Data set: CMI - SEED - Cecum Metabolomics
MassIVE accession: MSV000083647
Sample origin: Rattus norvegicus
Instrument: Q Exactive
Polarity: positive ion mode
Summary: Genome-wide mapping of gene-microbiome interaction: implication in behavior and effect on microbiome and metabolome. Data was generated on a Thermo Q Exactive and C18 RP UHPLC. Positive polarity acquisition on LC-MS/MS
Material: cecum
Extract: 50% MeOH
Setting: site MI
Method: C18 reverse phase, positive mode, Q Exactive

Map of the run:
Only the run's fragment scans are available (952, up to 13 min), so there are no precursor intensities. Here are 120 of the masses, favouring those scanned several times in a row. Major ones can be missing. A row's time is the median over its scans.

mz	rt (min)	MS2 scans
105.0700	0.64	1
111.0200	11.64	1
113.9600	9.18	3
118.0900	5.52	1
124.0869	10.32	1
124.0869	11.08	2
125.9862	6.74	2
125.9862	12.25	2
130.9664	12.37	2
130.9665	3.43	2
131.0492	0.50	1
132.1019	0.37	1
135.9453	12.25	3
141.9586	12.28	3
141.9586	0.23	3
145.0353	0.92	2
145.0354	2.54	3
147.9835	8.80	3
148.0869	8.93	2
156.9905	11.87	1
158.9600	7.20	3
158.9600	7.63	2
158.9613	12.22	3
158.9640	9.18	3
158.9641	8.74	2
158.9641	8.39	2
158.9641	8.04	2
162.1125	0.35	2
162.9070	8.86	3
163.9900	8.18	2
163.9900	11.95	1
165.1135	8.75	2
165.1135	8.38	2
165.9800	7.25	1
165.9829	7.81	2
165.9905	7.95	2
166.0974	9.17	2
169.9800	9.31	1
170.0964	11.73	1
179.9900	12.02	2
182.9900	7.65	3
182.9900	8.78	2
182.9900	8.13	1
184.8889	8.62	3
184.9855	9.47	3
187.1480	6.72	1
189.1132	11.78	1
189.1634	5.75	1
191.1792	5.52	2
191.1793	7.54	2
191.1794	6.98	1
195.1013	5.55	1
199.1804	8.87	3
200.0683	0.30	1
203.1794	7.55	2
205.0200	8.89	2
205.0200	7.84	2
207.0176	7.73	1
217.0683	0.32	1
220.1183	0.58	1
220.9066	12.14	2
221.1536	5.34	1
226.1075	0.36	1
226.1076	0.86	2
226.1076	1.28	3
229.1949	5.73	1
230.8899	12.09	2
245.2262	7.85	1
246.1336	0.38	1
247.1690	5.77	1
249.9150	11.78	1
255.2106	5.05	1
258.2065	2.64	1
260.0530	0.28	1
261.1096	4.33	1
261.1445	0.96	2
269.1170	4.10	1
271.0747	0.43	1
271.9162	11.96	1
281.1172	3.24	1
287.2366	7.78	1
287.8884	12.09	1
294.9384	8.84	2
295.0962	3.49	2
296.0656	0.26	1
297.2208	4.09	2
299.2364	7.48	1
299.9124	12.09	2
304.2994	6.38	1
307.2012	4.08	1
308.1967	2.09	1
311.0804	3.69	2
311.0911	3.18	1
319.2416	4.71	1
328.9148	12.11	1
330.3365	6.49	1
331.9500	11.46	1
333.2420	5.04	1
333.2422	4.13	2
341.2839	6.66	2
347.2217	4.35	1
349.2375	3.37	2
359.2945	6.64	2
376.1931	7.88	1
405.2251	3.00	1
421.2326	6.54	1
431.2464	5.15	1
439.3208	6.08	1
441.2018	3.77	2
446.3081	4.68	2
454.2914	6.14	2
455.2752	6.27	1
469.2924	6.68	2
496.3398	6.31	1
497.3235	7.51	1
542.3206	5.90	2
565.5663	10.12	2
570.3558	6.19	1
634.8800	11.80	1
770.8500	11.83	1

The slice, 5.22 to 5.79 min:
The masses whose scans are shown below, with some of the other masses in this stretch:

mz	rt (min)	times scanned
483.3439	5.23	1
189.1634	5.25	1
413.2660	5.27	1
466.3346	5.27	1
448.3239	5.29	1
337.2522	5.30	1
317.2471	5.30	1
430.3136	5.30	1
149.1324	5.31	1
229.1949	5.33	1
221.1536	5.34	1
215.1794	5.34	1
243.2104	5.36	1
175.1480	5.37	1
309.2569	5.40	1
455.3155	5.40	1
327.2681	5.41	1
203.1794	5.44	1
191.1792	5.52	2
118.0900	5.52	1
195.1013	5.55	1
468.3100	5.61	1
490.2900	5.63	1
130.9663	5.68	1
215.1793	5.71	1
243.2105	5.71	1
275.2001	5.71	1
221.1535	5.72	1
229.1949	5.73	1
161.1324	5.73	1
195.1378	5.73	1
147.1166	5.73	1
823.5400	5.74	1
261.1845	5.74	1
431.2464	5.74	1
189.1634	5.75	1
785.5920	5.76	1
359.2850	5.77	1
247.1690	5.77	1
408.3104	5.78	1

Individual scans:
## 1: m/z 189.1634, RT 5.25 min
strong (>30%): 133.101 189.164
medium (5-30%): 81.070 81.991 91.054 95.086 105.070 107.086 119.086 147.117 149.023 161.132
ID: Ion formula C14H21+; adduct and structure open. Confidence 1.00.
Peak formulas, by exact mass: 81.070: C6H9+; 91.054: C7H7+; 95.086: C7H11+; 105.070: C8H9+; 107.086: C8H11+; 119.086: C9H11+; 133.101: C10H13+; 147.117: C11H15+; 161.132: C12H17+; 189.164: precursor
Structure candidates for C14H22O [M+H-H2O]+, most likely first: C=C(C)C1CCC2(C)CCC(O)C=C2C1 0.09; CC1(O)CCC2C=CCC3C(C21)C3(C)C (in silico) 0.03; CC1=CC2(C=CC(C)O2)C(C(C)C)CC1 0.03; not listed 0.85

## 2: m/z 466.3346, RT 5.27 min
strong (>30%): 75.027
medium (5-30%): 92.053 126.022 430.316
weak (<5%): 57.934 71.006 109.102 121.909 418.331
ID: [M+H]+ of C27H47NO3S; a weak lead is CSCCNC(=O)CCC(C)C1CCC2C3C(O)CC4CC(O)CCC4(C)C3CCC12C or something close to it. Confidence 0.51. Likely class: Steroids and steroid derivatives.
Peak formulas, by exact mass: 75.027: C3H7S+; 92.053: C3H10NS+; 126.022: C2H8NO3S+
Structure candidates for C27H47NO3S [M+H]+, most likely first: CSCCNC(=O)CCC(C)C1CCC2C3C(O)CC4CC(O)CCC4(C)C3CCC12C 0.20; CSCCNC(=O)CCC(C)C1CCC2C3CCC4CC(O)CCC4(C)C3CC(O)C12C 0.08; CSCCNC(=O)CCC(C)C1CCC2C3CC(O)C4CC(O)CCC4(C)C3CCC12C (in silico) 0.05; not listed 0.67

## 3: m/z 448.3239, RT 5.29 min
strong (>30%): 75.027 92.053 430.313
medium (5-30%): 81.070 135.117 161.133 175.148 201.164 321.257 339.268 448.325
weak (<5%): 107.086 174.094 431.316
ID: Elutes with scan 2, and together they fit one molecule, C27H47NO3S, as [M+H]+ there and [M+H-H2O]+ here. That would make the ion C27H46NO2S+.
Peak formulas, by exact mass: 75.027: C3H7S+; 81.070: C6H9+; 92.053: C3H10NS+; 107.086: C8H11+; 135.117: C10H15+; 161.133: C12H17+; 174.094: C8H16NOS+; 175.148: C13H19+; 201.164: C15H21+; 321.257: C24H33+; 339.268: C24H35O+; 430.313: C27H44NOS+; 448.325: precursor

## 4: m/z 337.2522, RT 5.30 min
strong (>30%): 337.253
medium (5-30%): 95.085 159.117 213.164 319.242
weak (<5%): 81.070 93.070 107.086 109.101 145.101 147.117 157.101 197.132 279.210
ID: Ion formula C24H33O+; adduct and structure open. Confidence 0.97. Likely class: Steroids and steroid derivatives.
Peak formulas, by exact mass: 81.070: C6H9+; 93.070: C7H9+; 95.085: C7H11+; 107.086: C8H11+; 109.101: C8H13+; 145.101: C11H13+; 147.117: C11H15+; 157.101: C12H13+; 159.117: C12H15+; 197.132: C15H17+; 213.164: C16H21+; 279.210: C21H27+; 319.242: C24H31+; 337.253: precursor

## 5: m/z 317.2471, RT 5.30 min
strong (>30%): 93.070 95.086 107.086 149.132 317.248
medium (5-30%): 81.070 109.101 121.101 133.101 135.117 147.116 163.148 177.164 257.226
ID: Ion formula C21H33O2+; adduct and structure open. Confidence 1.00.
Peak formulas, by exact mass: 81.070: C6H9+; 93.070: C7H9+; 95.086: C7H11+; 107.086: C8H11+; 109.101: C8H13+; 121.101: C9H13+; 133.101: C10H13+; 135.117: C10H15+; 147.116: C11H15+; 149.132: C11H17+; 163.148: C12H19+; 177.164: C13H21+; 257.226: C19H29+; 317.248: precursor

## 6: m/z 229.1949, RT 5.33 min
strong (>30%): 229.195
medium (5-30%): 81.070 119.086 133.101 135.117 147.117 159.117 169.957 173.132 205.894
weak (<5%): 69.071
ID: Ion formula C17H25+; adduct and structure open. Confidence 0.97.
Peak formulas, by exact mass: 69.071: C5H9+; 81.070: C6H9+; 119.086: C9H11+; 133.101: C10H13+; 135.117: C10H15+; 147.117: C11H15+; 159.117: C12H15+; 173.132: C13H17+; 229.195: precursor
Structure candidates for C17H24 [M+H]+, most likely first: CC1=C2CC3C=CC4CCCCC3(C)C24CC1 (in silico) 0.06; C1=C2C3=C(CCCC3)CCC2C2CCCC2C1 0.04; C=C1CC2C=CC3(CC(C)CC13)C1C2C1(C)C 0.04; not listed 0.86

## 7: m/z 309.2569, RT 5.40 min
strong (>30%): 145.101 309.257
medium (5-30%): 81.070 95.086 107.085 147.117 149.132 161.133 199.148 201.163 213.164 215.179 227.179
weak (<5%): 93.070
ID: Ion formula C23H33+; adduct and structure open. May be an in-source fragment. Confidence 0.96.
Peak formulas, by exact mass: 81.070: C6H9+; 93.070: C7H9+; 95.086: C7H11+; 107.085: C8H11+; 145.101: C11H13+; 147.117: C11H15+; 149.132: C11H17+; 161.133: C12H17+; 199.148: C15H19+; 201.163: C15H21+; 213.164: C16H21+; 215.179: C16H23+; 227.179: C17H23+; 309.257: precursor

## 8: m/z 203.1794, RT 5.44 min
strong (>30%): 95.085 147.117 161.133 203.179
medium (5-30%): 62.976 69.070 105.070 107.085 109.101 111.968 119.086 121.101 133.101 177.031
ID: Ion formula C15H23+; adduct and structure open. Confidence 1.00.
Peak formulas, by exact mass: 69.070: C5H9+; 95.085: C7H11+; 105.070: C8H9+; 107.085: C8H11+; 109.101: C8H13+; 119.086: C9H11+; 121.101: C9H13+; 133.101: C10H13+; 147.117: C11H15+; 161.133: C12H17+; 203.179: precursor

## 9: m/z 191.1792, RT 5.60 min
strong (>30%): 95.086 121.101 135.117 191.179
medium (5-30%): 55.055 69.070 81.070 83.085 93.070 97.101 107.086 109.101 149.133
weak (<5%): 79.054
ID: Ion formula C14H23+; adduct and structure open. Confidence 1.00.
Peak formulas, by exact mass: 55.055: C4H7+; 69.070: C5H9+; 79.054: C6H7+; 81.070: C6H9+; 83.085: C6H11+; 93.070: C7H9+; 95.086: C7H11+; 97.101: C7H13+; 107.086: C8H11+; 109.101: C8H13+; 121.101: C9H13+; 135.117: C10H15+; 149.133: C11H17+; 191.179: precursor

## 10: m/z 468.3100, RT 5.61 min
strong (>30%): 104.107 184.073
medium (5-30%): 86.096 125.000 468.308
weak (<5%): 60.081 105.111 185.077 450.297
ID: Fragments are those of a lysophosphatidylcholine. Mass fits LPC 14:0, C22H46NO7P, as [M+H]+.
Peak formulas, by exact mass: 86.096: C5H12N+; 104.107: C5H14NO+; 125.000: C2H6O4P+; 184.073: C5H15NO4P+; 468.308: precursor

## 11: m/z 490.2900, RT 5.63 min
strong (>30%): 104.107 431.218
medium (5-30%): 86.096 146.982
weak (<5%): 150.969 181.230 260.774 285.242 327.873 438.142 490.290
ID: Appears at about the same time as scan 10, and the two masses fit one molecule, C22H46NO7P, as [M+H]+ there and [M+Na]+ here. [M+Na]+ of LPC 14:0, C22H46NO7P; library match, given at the level the spectrum supports. The spectrum gives chain length, not branching or attachment site. (lysophosphatidylcholine).
Peak formulas, by exact mass: 86.096: C5H12N+; 104.107: C5H14NO+; 146.982: C2H5NaO4P+; 285.242: C17H33O3+; 431.218: C19H37NaO7P+; 490.290: precursor

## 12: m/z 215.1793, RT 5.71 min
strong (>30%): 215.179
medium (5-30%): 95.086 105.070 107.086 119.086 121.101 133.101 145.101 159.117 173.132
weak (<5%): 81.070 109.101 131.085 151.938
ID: Ion formula C16H23+; adduct and structure open. Confidence 1.00.
Peak formulas, by exact mass: 81.070: C6H9+; 95.086: C7H11+; 105.070: C8H9+; 107.086: C8H11+; 109.101: C8H13+; 119.086: C9H11+; 121.101: C9H13+; 131.085: C10H11+; 133.101: C10H13+; 145.101: C11H13+; 159.117: C12H15+; 173.132: C13H17+; 215.179: precursor

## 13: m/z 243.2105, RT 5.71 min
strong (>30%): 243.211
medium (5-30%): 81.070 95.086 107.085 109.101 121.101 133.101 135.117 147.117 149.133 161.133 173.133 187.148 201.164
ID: Ion formula C18H27+; adduct and structure open. Confidence 1.00.
Peak formulas, by exact mass: 81.070: C6H9+; 95.086: C7H11+; 107.085: C8H11+; 109.101: C8H13+; 121.101: C9H13+; 133.101: C10H13+; 135.117: C10H15+; 147.117: C11H15+; 149.133: C11H17+; 161.133: C12H17+; 173.133: C13H17+; 187.148: C14H19+; 201.164: C15H21+; 243.211: precursor

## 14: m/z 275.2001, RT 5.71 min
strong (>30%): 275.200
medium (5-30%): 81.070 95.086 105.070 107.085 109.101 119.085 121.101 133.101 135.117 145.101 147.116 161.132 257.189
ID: Ion formula C18H27O2+; adduct and structure open. Confidence 1.00. Likely class: Fatty Acyls.
Peak formulas, by exact mass: 81.070: C6H9+; 95.086: C7H11+; 105.070: C8H9+; 107.085: C8H11+; 109.101: C8H13+; 119.085: C9H11+; 121.101: C9H13+; 133.101: C10H13+; 135.117: C10H15+; 145.101: C11H13+; 147.116: C11H15+; 161.132: C12H17+; 275.200: precursor

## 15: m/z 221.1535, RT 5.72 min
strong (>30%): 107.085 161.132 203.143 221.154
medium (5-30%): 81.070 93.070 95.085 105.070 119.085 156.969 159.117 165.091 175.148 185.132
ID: Ion formula C14H21O2+; adduct and structure open. Confidence 1.00.
Peak formulas, by exact mass: 81.070: C6H9+; 93.070: C7H9+; 95.085: C7H11+; 105.070: C8H9+; 107.085: C8H11+; 119.085: C9H11+; 159.117: C12H15+; 161.132: C12H17+; 165.091: C10H13O2+; 175.148: C13H19+; 185.132: C14H17+; 203.143: C14H19O+; 221.154: precursor

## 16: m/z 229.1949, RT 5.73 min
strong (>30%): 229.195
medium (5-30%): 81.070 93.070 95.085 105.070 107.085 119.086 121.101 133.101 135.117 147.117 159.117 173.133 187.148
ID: Ion formula C17H25+; adduct and structure open. Confidence 0.99.
Peak formulas, by exact mass: 81.070: C6H9+; 93.070: C7H9+; 95.085: C7H11+; 105.070: C8H9+; 107.085: C8H11+; 119.086: C9H11+; 121.101: C9H13+; 133.101: C10H13+; 135.117: C10H15+; 147.117: C11H15+; 159.117: C12H15+; 173.133: C13H17+; 187.148: C14H19+; 229.195: precursor

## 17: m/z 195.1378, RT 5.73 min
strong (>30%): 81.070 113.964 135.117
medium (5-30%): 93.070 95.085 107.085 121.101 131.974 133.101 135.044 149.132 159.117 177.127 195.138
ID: C12H19O2+; most likely C12H18O2 as [M+H]+. No structure assigned. Confidence 0.96. Likely class: Lactones.
Peak formulas, by exact mass: 81.070: C6H9+; 93.070: C7H9+; 95.085: C7H11+; 107.085: C8H11+; 121.101: C9H13+; 133.101: C10H13+; 135.117: C10H15+; 149.132: C11H17+; 159.117: C12H15+; 177.127: C12H17O+; 195.138: precursor

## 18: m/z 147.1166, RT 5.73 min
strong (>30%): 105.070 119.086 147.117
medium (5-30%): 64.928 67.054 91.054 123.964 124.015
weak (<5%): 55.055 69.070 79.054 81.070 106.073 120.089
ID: Ion formula C11H15+; adduct and structure open. Confidence 1.00.
Peak formulas, by exact mass: 55.055: C4H7+; 67.054: C5H7+; 69.070: C5H9+; 79.054: C6H7+; 81.070: C6H9+; 91.054: C7H7+; 105.070: C8H9+; 119.086: C9H11+; 147.117: precursor

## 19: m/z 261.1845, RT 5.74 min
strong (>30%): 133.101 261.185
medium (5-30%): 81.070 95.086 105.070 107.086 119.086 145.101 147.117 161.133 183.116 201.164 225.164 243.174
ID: Ion formula C17H25O2+; adduct and structure open. May be an in-source fragment. Confidence 1.00.
Peak formulas, by exact mass: 81.070: C6H9+; 95.086: C7H11+; 105.070: C8H9+; 107.086: C8H11+; 119.086: C9H11+; 133.101: C10H13+; 145.101: C11H13+; 147.117: C11H15+; 161.133: C12H17+; 183.116: C14H15+; 201.164: C15H21+; 225.164: C17H21+; 243.174: C17H23O+; 261.185: precursor

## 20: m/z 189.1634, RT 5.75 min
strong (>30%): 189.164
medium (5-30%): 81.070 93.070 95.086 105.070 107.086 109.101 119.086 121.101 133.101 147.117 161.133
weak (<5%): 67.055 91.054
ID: Ion formula C14H21+; adduct and structure open. Confidence 1.00.
Peak formulas, by exact mass: 67.055: C5H7+; 81.070: C6H9+; 91.054: C7H7+; 93.070: C7H9+; 95.086: C7H11+; 105.070: C8H9+; 107.086: C8H11+; 109.101: C8H13+; 119.086: C9H11+; 121.101: C9H13+; 133.101: C10H13+; 147.117: C11H15+; 161.133: C12H17+; 189.164: precursor

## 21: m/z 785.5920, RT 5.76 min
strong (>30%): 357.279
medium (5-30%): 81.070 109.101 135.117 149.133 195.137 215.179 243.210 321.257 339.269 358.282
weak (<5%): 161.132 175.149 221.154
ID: Ion formula C48H81O8+; adduct and structure open. Confidence 1.00. Likely class: Steroids and steroid derivatives.
Peak formulas, by exact mass: 81.070: C6H9+; 109.101: C8H13+; 135.117: C10H15+; 149.133: C11H17+; 161.132: C12H17+; 175.149: C13H19+; 195.137: C12H19O2+; 215.179: C16H23+; 221.154: C14H21O2+; 243.210: C18H27+; 321.257: C24H33+; 339.269: C24H35O+; 357.279: C24H37O2+

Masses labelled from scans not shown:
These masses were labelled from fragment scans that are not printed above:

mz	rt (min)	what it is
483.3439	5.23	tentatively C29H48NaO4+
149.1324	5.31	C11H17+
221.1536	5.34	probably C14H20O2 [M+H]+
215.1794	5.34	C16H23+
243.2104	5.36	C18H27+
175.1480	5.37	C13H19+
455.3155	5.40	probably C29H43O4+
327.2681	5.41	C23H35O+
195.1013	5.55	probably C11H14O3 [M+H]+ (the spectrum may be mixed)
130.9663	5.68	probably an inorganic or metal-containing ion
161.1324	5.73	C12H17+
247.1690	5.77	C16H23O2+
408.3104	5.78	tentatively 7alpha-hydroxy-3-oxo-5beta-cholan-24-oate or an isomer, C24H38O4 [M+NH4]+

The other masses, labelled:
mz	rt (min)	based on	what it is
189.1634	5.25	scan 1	C14H21+
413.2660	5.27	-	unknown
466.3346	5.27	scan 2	tentatively CSCCNC(=O)CCC(C)C1CCC2C3C(O)CC4CC(O)CCC4(C)C3CCC12C or an isomer, C27H47NO3S [M+H]+
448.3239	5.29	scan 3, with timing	probably [M+H-H2O]+ of the molecule that gives 466.3346 (C27H47NO3S)
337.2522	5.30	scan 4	C24H33O+
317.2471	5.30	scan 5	C21H33O2+
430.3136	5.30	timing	probably [M+H-2H2O]+ of the molecule that gives 466.3346 (C27H47NO3S)
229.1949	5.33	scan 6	C17H25+
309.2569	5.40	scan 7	probably C23H33+
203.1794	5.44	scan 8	C15H23+
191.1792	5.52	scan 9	C14H23+
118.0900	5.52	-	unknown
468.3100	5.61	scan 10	LPC 14:0, C22H46NO7P [M+H]+
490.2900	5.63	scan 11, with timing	probably [M+Na]+ of the molecule that gives 468.3100 (LPC 14:0)
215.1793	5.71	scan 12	C16H23+
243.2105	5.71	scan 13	C18H27+
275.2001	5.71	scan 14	C18H27O2+
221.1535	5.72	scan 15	C14H21O2+
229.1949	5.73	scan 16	C17H25+
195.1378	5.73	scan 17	probably C12H18O2 [M+H]+
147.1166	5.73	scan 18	C11H15+
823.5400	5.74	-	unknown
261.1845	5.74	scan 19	C17H25O2+
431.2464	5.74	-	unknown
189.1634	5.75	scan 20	C14H21+
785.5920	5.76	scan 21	C48H81O8+
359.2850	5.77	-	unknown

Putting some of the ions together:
- At 5.27 min, 3 masses probably come from one molecule, tentatively CSCCNC(=O)CCC(C)C1CCC2C3C(O)CC4CC(O)CCC4(C)C3CCC12C or an isomer (C27H47NO3S): 466.3346 [M+H]+, 448.3239 [M+H-H2O]+ and 430.3136 [M+H-2H2O]+.
- At 5.61 min, 2 masses probably come from one molecule, LPC 14:0 (C22H46NO7P): 468.3100 [M+H]+ and 490.2900 [M+Na]+.